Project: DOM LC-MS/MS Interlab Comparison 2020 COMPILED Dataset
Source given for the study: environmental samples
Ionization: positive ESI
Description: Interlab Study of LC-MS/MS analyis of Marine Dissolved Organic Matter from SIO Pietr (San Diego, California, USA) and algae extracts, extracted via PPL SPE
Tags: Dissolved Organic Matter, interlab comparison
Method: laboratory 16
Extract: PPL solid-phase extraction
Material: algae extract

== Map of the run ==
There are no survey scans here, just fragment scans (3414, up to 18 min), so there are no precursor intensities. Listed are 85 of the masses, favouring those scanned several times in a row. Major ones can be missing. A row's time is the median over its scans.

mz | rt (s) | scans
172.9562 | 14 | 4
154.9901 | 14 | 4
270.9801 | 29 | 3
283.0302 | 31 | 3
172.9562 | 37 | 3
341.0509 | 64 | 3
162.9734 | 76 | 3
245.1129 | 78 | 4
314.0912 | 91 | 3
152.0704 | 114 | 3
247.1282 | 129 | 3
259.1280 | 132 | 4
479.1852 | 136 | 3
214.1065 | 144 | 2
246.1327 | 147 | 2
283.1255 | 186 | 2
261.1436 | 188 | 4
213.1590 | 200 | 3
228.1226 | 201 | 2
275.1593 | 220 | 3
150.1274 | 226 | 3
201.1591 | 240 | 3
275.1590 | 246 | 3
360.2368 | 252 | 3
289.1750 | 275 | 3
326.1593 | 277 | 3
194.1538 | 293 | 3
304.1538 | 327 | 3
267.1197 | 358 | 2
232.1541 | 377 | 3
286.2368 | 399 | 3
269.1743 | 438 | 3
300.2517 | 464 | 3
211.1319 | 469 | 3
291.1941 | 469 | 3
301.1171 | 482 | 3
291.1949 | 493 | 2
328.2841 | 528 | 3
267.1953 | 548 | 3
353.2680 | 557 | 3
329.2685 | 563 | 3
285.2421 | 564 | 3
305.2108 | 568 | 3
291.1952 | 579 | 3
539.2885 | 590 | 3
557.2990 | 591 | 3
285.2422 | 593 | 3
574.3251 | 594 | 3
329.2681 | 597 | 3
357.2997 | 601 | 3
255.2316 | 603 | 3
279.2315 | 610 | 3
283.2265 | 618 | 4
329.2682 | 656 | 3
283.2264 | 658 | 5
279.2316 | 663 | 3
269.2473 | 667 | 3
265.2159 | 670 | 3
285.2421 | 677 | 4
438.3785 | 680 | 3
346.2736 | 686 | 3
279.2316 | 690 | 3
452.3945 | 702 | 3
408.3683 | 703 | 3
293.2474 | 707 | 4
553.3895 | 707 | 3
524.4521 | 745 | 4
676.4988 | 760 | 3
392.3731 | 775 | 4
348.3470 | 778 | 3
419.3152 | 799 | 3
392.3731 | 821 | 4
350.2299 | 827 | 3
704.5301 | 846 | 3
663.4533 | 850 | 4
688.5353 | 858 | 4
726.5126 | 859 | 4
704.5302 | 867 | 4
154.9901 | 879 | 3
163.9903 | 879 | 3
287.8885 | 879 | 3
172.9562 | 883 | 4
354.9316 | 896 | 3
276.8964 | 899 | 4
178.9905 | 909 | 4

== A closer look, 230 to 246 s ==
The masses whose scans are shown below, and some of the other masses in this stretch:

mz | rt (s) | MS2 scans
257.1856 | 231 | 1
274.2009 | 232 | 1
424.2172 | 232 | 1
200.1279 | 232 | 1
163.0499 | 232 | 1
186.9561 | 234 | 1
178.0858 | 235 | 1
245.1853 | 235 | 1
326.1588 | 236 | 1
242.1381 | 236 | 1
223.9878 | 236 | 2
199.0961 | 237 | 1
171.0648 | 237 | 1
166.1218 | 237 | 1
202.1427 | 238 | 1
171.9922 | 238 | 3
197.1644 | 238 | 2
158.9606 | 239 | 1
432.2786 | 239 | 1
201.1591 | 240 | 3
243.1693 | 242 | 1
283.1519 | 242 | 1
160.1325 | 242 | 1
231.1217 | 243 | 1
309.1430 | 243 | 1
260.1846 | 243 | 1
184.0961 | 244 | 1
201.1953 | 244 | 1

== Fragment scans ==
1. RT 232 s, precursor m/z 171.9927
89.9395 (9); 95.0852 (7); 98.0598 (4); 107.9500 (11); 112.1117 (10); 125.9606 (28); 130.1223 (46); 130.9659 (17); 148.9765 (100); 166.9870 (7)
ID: Likely inorganic or metal-containing ion. Confidence 0.80.

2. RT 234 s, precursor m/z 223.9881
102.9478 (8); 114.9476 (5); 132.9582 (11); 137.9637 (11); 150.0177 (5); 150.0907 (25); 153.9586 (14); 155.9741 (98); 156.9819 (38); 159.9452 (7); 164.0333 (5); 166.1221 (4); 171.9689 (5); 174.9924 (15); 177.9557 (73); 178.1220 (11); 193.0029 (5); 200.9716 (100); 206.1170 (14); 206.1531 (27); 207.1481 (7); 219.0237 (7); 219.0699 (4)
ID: Likely inorganic or metal-containing ion. Confidence 0.80.

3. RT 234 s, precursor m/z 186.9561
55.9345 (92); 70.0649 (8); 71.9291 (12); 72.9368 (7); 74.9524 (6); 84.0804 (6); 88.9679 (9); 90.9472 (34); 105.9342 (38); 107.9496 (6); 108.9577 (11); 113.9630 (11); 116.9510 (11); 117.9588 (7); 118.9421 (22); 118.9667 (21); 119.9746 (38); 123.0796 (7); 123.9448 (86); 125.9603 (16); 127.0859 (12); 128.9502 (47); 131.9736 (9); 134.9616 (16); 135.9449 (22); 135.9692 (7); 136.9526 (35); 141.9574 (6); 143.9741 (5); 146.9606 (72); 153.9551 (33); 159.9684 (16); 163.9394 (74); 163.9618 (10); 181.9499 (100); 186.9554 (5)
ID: Likely inorganic or metal-containing ion. Confidence 0.80.

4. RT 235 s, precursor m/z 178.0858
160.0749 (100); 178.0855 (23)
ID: The ion is C10H12NO2+. Confidence 1.00.
Assigned peaks:
- 160.0749: C10H10NO+ (loss of H2O)
- 178.0855: precursor

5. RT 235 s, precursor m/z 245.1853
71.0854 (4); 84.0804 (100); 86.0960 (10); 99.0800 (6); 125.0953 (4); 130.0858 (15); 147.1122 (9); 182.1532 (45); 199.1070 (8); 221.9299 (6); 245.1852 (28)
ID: Likely formula C12H24N2O3 ([M+H]+, ion C12H25N2O3+). Confidence 0.95. Likely class: Carboxylic acids and derivatives.
Possible structures for C12H24N2O3 [M+H]+ (probability):
- 2-amino-6-(hexanoylamino)hexanoic acid, CCCCCC(=O)NCCCCC(N)C(=O)O (0.19)
- 6-amino-2-(hexanoylamino)hexanoic acid, CCCCCC(=O)NC(CCCCN)C(=O)O (0.14)
- something else (0.67)
Assigned peaks:
- 71.0854: C5H11+ (loss of C7H14N2O3)
- 84.0804: C5H10N+ (loss of C7H15NO3)
- 86.0960: C5H12N+ (loss of C7H13NO3)
- 99.0800: C6H11O+ (loss of C6H14N2O2)
- 125.0953: C8H13O+ (loss of C4H12N2O2)
- 130.0858: C6H12NO2+ (loss of C6H13NO)
- 147.1122: C6H15N2O2+ (loss of C6H10O)
- 182.1532: C11H20NO+ (loss of CH5NO2)
- 245.1852: precursor

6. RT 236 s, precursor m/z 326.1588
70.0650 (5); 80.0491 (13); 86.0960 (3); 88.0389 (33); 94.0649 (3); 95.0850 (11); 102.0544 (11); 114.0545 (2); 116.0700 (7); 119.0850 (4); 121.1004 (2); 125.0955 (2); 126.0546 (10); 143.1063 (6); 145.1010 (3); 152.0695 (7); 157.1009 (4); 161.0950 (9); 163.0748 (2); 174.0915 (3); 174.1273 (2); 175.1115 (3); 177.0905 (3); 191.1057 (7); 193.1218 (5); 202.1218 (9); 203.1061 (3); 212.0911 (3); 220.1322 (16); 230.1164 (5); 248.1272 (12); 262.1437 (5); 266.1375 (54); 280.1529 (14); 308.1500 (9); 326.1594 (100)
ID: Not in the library, but it fragments like 3-Pyrrolidineacetic acid, 2-carboxy-4-[(1Z,3E,5R)-5-carboxy-1-methyl-1,3-hexadien-1-yl]-, (2S,3S,4S)- (CC(=CC=CC(C)C(=O)O)C1CNC(C(=O)O)C1CC(=O)O) offset by +14.0157 = +CH2. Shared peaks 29, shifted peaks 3. Ion C16H24NO6+, neutral C16H23NO6. Most simply one more CH2 (methylated form or homolog), position undetermined. The scaffold is a hypothesis.
Assigned peaks:
- 80.0491: C5H6N+
- 88.0389: C3H6NO2+
- 94.0649: C6H8N+
- 95.0850: C7H11+
- 102.0544: C4H8NO2+
- 119.0850: C9H11+
- 121.1004: C9H13+
- 126.0546: C6H8NO2+
- 145.1010: C11H13+ (loss of C5H11NO6)
- 152.0695: C8H10NO2+ (loss of C8H14O4)
- 157.1009: C12H13+ (loss of C4H11NO6)
- 161.0950: C11H13O+ (loss of C5H11NO5)
- 163.0748: C10H11O2+ (loss of C6H13NO4)
- 174.0915: C11H12NO+ (loss of C5H12O5)
- 174.1273: C12H16N+ (loss of C4H8O6)
- 175.1115: C12H15O+ (loss of C4H9NO5)
- 177.0905: C11H13O2+ (loss of C5H11NO4)
- 191.1057: C12H15O2+ (loss of C4H9NO4)
- 193.1218: C12H17O2+ (loss of C4H7NO4)
- 202.1218: C13H16NO+ (loss of C3H8O5)
- 203.1061: C13H15O2+ (loss of C3H9NO4)
- 212.0911: C10H14NO4+ (loss of C6H10O2)
- 220.1322: C13H18NO2+ (loss of C3H6O4)
- 230.1164: C14H16NO2+
- 248.1272: C14H18NO3+ (loss of C2H6O3)
- 262.1437: C15H20NO3+ (loss of CH2O2 + H2O)
- 266.1375: C14H20NO4+ (loss of C2H4O2)
- 280.1529: C15H22NO4+ (loss of CH2O2)
- 326.1594: precursor

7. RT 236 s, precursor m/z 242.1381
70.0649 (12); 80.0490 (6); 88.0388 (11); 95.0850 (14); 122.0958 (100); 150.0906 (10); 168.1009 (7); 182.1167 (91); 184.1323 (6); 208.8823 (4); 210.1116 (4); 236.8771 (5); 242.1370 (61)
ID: [M+H]+ of C12H19NO4; best candidate, uncertain: C=C(C)C1CNC(C(=O)OC)C1CC(=O)OC. Confidence 0.51. Likely class: Carboxylic acids and derivatives.
Possible structures for C12H19NO4 [M+H]+ (probability):
- C=C(C)C1CNC(C(=O)OC)C1CC(=O)OC (0.51)
- something else (0.49)
Assigned peaks:
- 70.0649: C4H8N+ (loss of C8H12O4)
- 80.0490: C5H6N+ (loss of C7H14O4)
- 88.0388: C3H6NO2+ (loss of C9H14O2)
- 95.0850: C7H11+ (loss of C5H9NO4)
- 122.0958: C8H12N+ (loss of C4H8O4)
- 150.0906: C9H12NO+ (loss of C3H8O3)
- 168.1009: C9H14NO2+ (loss of C3H6O2)
- 182.1167: C10H16NO2+ (loss of C2H4O2)
- 184.1323: C10H18NO2+ (loss of C2H2O2)
- 210.1116: C11H16NO3+ (loss of CH4O)
- 242.1370: precursor

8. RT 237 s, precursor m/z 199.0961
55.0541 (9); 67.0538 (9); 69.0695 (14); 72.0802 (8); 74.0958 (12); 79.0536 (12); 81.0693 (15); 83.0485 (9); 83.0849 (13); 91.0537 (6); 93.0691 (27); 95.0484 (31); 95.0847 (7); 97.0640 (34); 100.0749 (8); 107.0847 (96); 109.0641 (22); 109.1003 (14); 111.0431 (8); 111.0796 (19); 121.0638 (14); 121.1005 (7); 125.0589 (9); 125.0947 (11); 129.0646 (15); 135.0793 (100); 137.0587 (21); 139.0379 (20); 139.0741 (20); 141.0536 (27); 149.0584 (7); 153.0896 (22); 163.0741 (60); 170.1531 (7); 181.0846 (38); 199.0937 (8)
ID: Likely formula C10H14O4 ([M+H]+, ion C10H15O4+). Confidence 0.86.
Assigned peaks:
- 55.0541: C4H7+ (loss of C6H8O4)
- 67.0538: C5H7+ (loss of C5H8O4)
- 69.0695: C5H9+ (loss of C5H6O4)
- 79.0536: C6H7+ (loss of C4H8O4)
- 81.0693: C6H9+ (loss of C4H6O4)
- 83.0485: C5H7O+ (loss of C5H8O3)
- 83.0849: C6H11+ (loss of C4H4O4)
- 91.0537: C7H7+ (loss of C3H8O4)
- 93.0691: C7H9+ (loss of C3H6O4)
- 95.0484: C6H7O+ (loss of C4H8O3)
- 95.0847: C7H11+ (loss of C3H4O4)
- 97.0640: C6H9O+ (loss of C4H6O3)
- 107.0847: C8H11+ (loss of C2H4O4)
- 109.0641: C7H9O+ (loss of C3H6O3)
- 109.1003: C8H13+ (loss of C2H2O4)
- 111.0431: C6H7O2+ (loss of C4H8O2)
- 111.0796: C7H11O+ (loss of C3H4O3)
- 121.0638: C8H9O+ (loss of C2H6O3)
- 121.1005: C9H13+ (loss of CH2O4)
- 125.0589: C7H9O2+ (loss of C3H6O2)
- 135.0793: C9H11O+ (loss of CH2O2 + H2O)
- 137.0587: C8H9O2+ (loss of C2H6O2)
- 139.0379: C7H7O3+ (loss of C3H8O)
- 139.0741: C8H11O2+ (loss of C2H4O2)
- 141.0536: C7H9O3+ (loss of C3H6O)
- 149.0584: C9H9O2+
- 163.0741: C10H11O2+ (loss of 2 H2O)
- 181.0846: C10H13O3+ (loss of H2O)
- 199.0937: precursor

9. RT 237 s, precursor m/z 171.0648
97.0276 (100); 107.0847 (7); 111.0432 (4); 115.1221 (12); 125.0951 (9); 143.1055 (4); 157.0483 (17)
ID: The ion is C8H11O4+. Confidence 1.00.
Assigned peaks:
- 97.0276: C5H5O2+ (loss of C3H6O2)
- 111.0432: C6H7O2+ (loss of C2H4O2)
- 157.0483: C7H9O4+ (loss of CH2)

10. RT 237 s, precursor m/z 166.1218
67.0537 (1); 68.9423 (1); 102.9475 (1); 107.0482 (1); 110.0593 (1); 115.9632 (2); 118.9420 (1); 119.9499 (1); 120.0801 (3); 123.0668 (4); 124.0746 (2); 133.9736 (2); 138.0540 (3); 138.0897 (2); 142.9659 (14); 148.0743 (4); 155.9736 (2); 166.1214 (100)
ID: Tentative composition C10H16NO+. A better scan would help confirm this.

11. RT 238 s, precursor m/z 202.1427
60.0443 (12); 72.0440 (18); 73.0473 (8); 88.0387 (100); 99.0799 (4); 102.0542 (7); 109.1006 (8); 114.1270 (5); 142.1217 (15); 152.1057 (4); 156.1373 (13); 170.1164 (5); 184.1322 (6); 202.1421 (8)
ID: Tentative composition C10H20NO3+. Confidence 0.83.
Assigned peaks:
- 60.0443: C2H6NO+ (loss of C8H14O2)
- 72.0440: C3H6NO+ (loss of C7H14O2)
- 88.0387: C3H6NO2+ (loss of C7H14O)
- 99.0799: C6H11O+ (loss of C4H9NO2)
- 102.0542: C4H8NO2+ (loss of C6H12O)
- 109.1006: C8H13+ (loss of C2H7NO3)
- 114.1270: C7H16N+ (loss of C3H4O3)
- 142.1217: C8H16NO+ (loss of C2H4O2)
- 152.1057: C9H14NO+
- 156.1373: C9H18NO+ (loss of CH2O2)
- 170.1164: C9H16NO2+ (loss of CH4O)
- 184.1322: C10H18NO2+ (loss of H2O)
- 202.1421: precursor

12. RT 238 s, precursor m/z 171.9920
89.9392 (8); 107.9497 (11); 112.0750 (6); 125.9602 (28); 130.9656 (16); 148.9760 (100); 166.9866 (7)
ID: Likely inorganic or metal-containing ion. Confidence 0.80.

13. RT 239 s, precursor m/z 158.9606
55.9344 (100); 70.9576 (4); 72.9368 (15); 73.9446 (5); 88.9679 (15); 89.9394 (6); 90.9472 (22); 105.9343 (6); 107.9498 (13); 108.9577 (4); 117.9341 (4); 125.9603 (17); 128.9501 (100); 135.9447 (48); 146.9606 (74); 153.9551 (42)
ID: Likely inorganic or metal-containing ion. Confidence 0.80.

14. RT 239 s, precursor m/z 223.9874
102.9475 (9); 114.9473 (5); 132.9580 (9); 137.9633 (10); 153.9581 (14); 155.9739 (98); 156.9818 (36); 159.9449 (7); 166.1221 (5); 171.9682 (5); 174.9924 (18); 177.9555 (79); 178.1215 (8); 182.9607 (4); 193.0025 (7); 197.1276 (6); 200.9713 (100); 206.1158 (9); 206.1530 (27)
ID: Likely inorganic or metal-containing ion. Confidence 0.80.

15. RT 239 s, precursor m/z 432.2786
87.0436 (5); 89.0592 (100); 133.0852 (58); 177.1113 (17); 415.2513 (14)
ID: Likely Nonaethylene glycol, OCCOCCOCCOCCOCCOCCOCCOCCOCCO (C18H38O10, [M+NH4]+). Confidence 0.88. Likely class: Organooxygen compounds.
Possible structures for C18H38O10 [M+NH4]+ (probability):
- Nonaethylene glycol, OCCOCCOCCOCCOCCOCCOCCOCCOCCO (0.88)
- something else (0.12)
Assigned peaks:
- 87.0436: C4H7O2+
- 89.0592: C4H9O2+ (*CCOCCO)
- 133.0852: C6H13O3+ (*CCOCCOCCO)
- 177.1113: C8H17O4+ (*CCOCCOCCOCCO)
- 415.2513: C18H39O10+ (loss of NH3)

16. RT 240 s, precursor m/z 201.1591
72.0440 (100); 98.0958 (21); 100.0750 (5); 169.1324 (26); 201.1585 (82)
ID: Likely formula C10H20N2O2 ([M+H]+, ion C10H21N2O2+). Confidence 0.84.
Assigned peaks:
- 72.0440: C3H6NO+ (loss of C7H15NO)
- 98.0958: C6H12N+ (loss of C4H9NO2)
- 100.0750: C5H10NO+ (loss of C5H11NO)
- 169.1324: C9H17N2O+ (loss of CH4O)
- 201.1585: precursor

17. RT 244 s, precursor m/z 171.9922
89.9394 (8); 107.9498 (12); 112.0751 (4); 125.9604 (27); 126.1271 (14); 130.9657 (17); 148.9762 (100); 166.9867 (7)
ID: Likely inorganic or metal-containing ion. Confidence 0.80.

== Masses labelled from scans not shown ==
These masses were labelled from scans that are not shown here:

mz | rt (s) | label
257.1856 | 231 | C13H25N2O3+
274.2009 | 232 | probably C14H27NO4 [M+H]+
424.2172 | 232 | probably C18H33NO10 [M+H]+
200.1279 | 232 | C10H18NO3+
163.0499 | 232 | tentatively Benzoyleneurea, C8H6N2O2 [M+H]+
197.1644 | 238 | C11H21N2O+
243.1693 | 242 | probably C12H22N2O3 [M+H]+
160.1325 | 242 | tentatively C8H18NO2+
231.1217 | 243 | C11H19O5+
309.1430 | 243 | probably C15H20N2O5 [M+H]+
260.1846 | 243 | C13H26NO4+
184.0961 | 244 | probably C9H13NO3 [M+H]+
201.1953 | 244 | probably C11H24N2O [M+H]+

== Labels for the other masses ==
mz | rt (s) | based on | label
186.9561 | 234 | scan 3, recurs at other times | probably an inorganic or metal-containing ion (perhaps background, or a peak's tail)
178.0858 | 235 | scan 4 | C10H12NO2+
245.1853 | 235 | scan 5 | probably C12H24N2O3 [M+H]+
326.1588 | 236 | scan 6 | C16H24NO6+
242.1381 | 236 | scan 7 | tentatively C=C(C)C1CNC(C(=O)OC)C1CC(=O)OC, C12H19NO4 [M+H]+
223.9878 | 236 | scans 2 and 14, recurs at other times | probably an inorganic or metal-containing ion (perhaps background, or a peak's tail)
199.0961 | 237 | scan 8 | probably C10H14O4 [M+H]+
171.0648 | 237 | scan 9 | C8H11O4+
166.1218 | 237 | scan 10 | tentatively C10H16NO+
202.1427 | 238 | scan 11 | tentatively C10H20NO3+
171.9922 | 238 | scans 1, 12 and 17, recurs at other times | probably an inorganic or metal-containing ion (perhaps background, or a peak's tail)
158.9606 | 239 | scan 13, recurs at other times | probably an inorganic or metal-containing ion (perhaps background, or a peak's tail)
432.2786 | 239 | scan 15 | likely Nonaethylene glycol, C18H38O10 [M+NH4]+, usually a lab contaminant
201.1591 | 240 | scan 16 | probably C10H20N2O2 [M+H]+
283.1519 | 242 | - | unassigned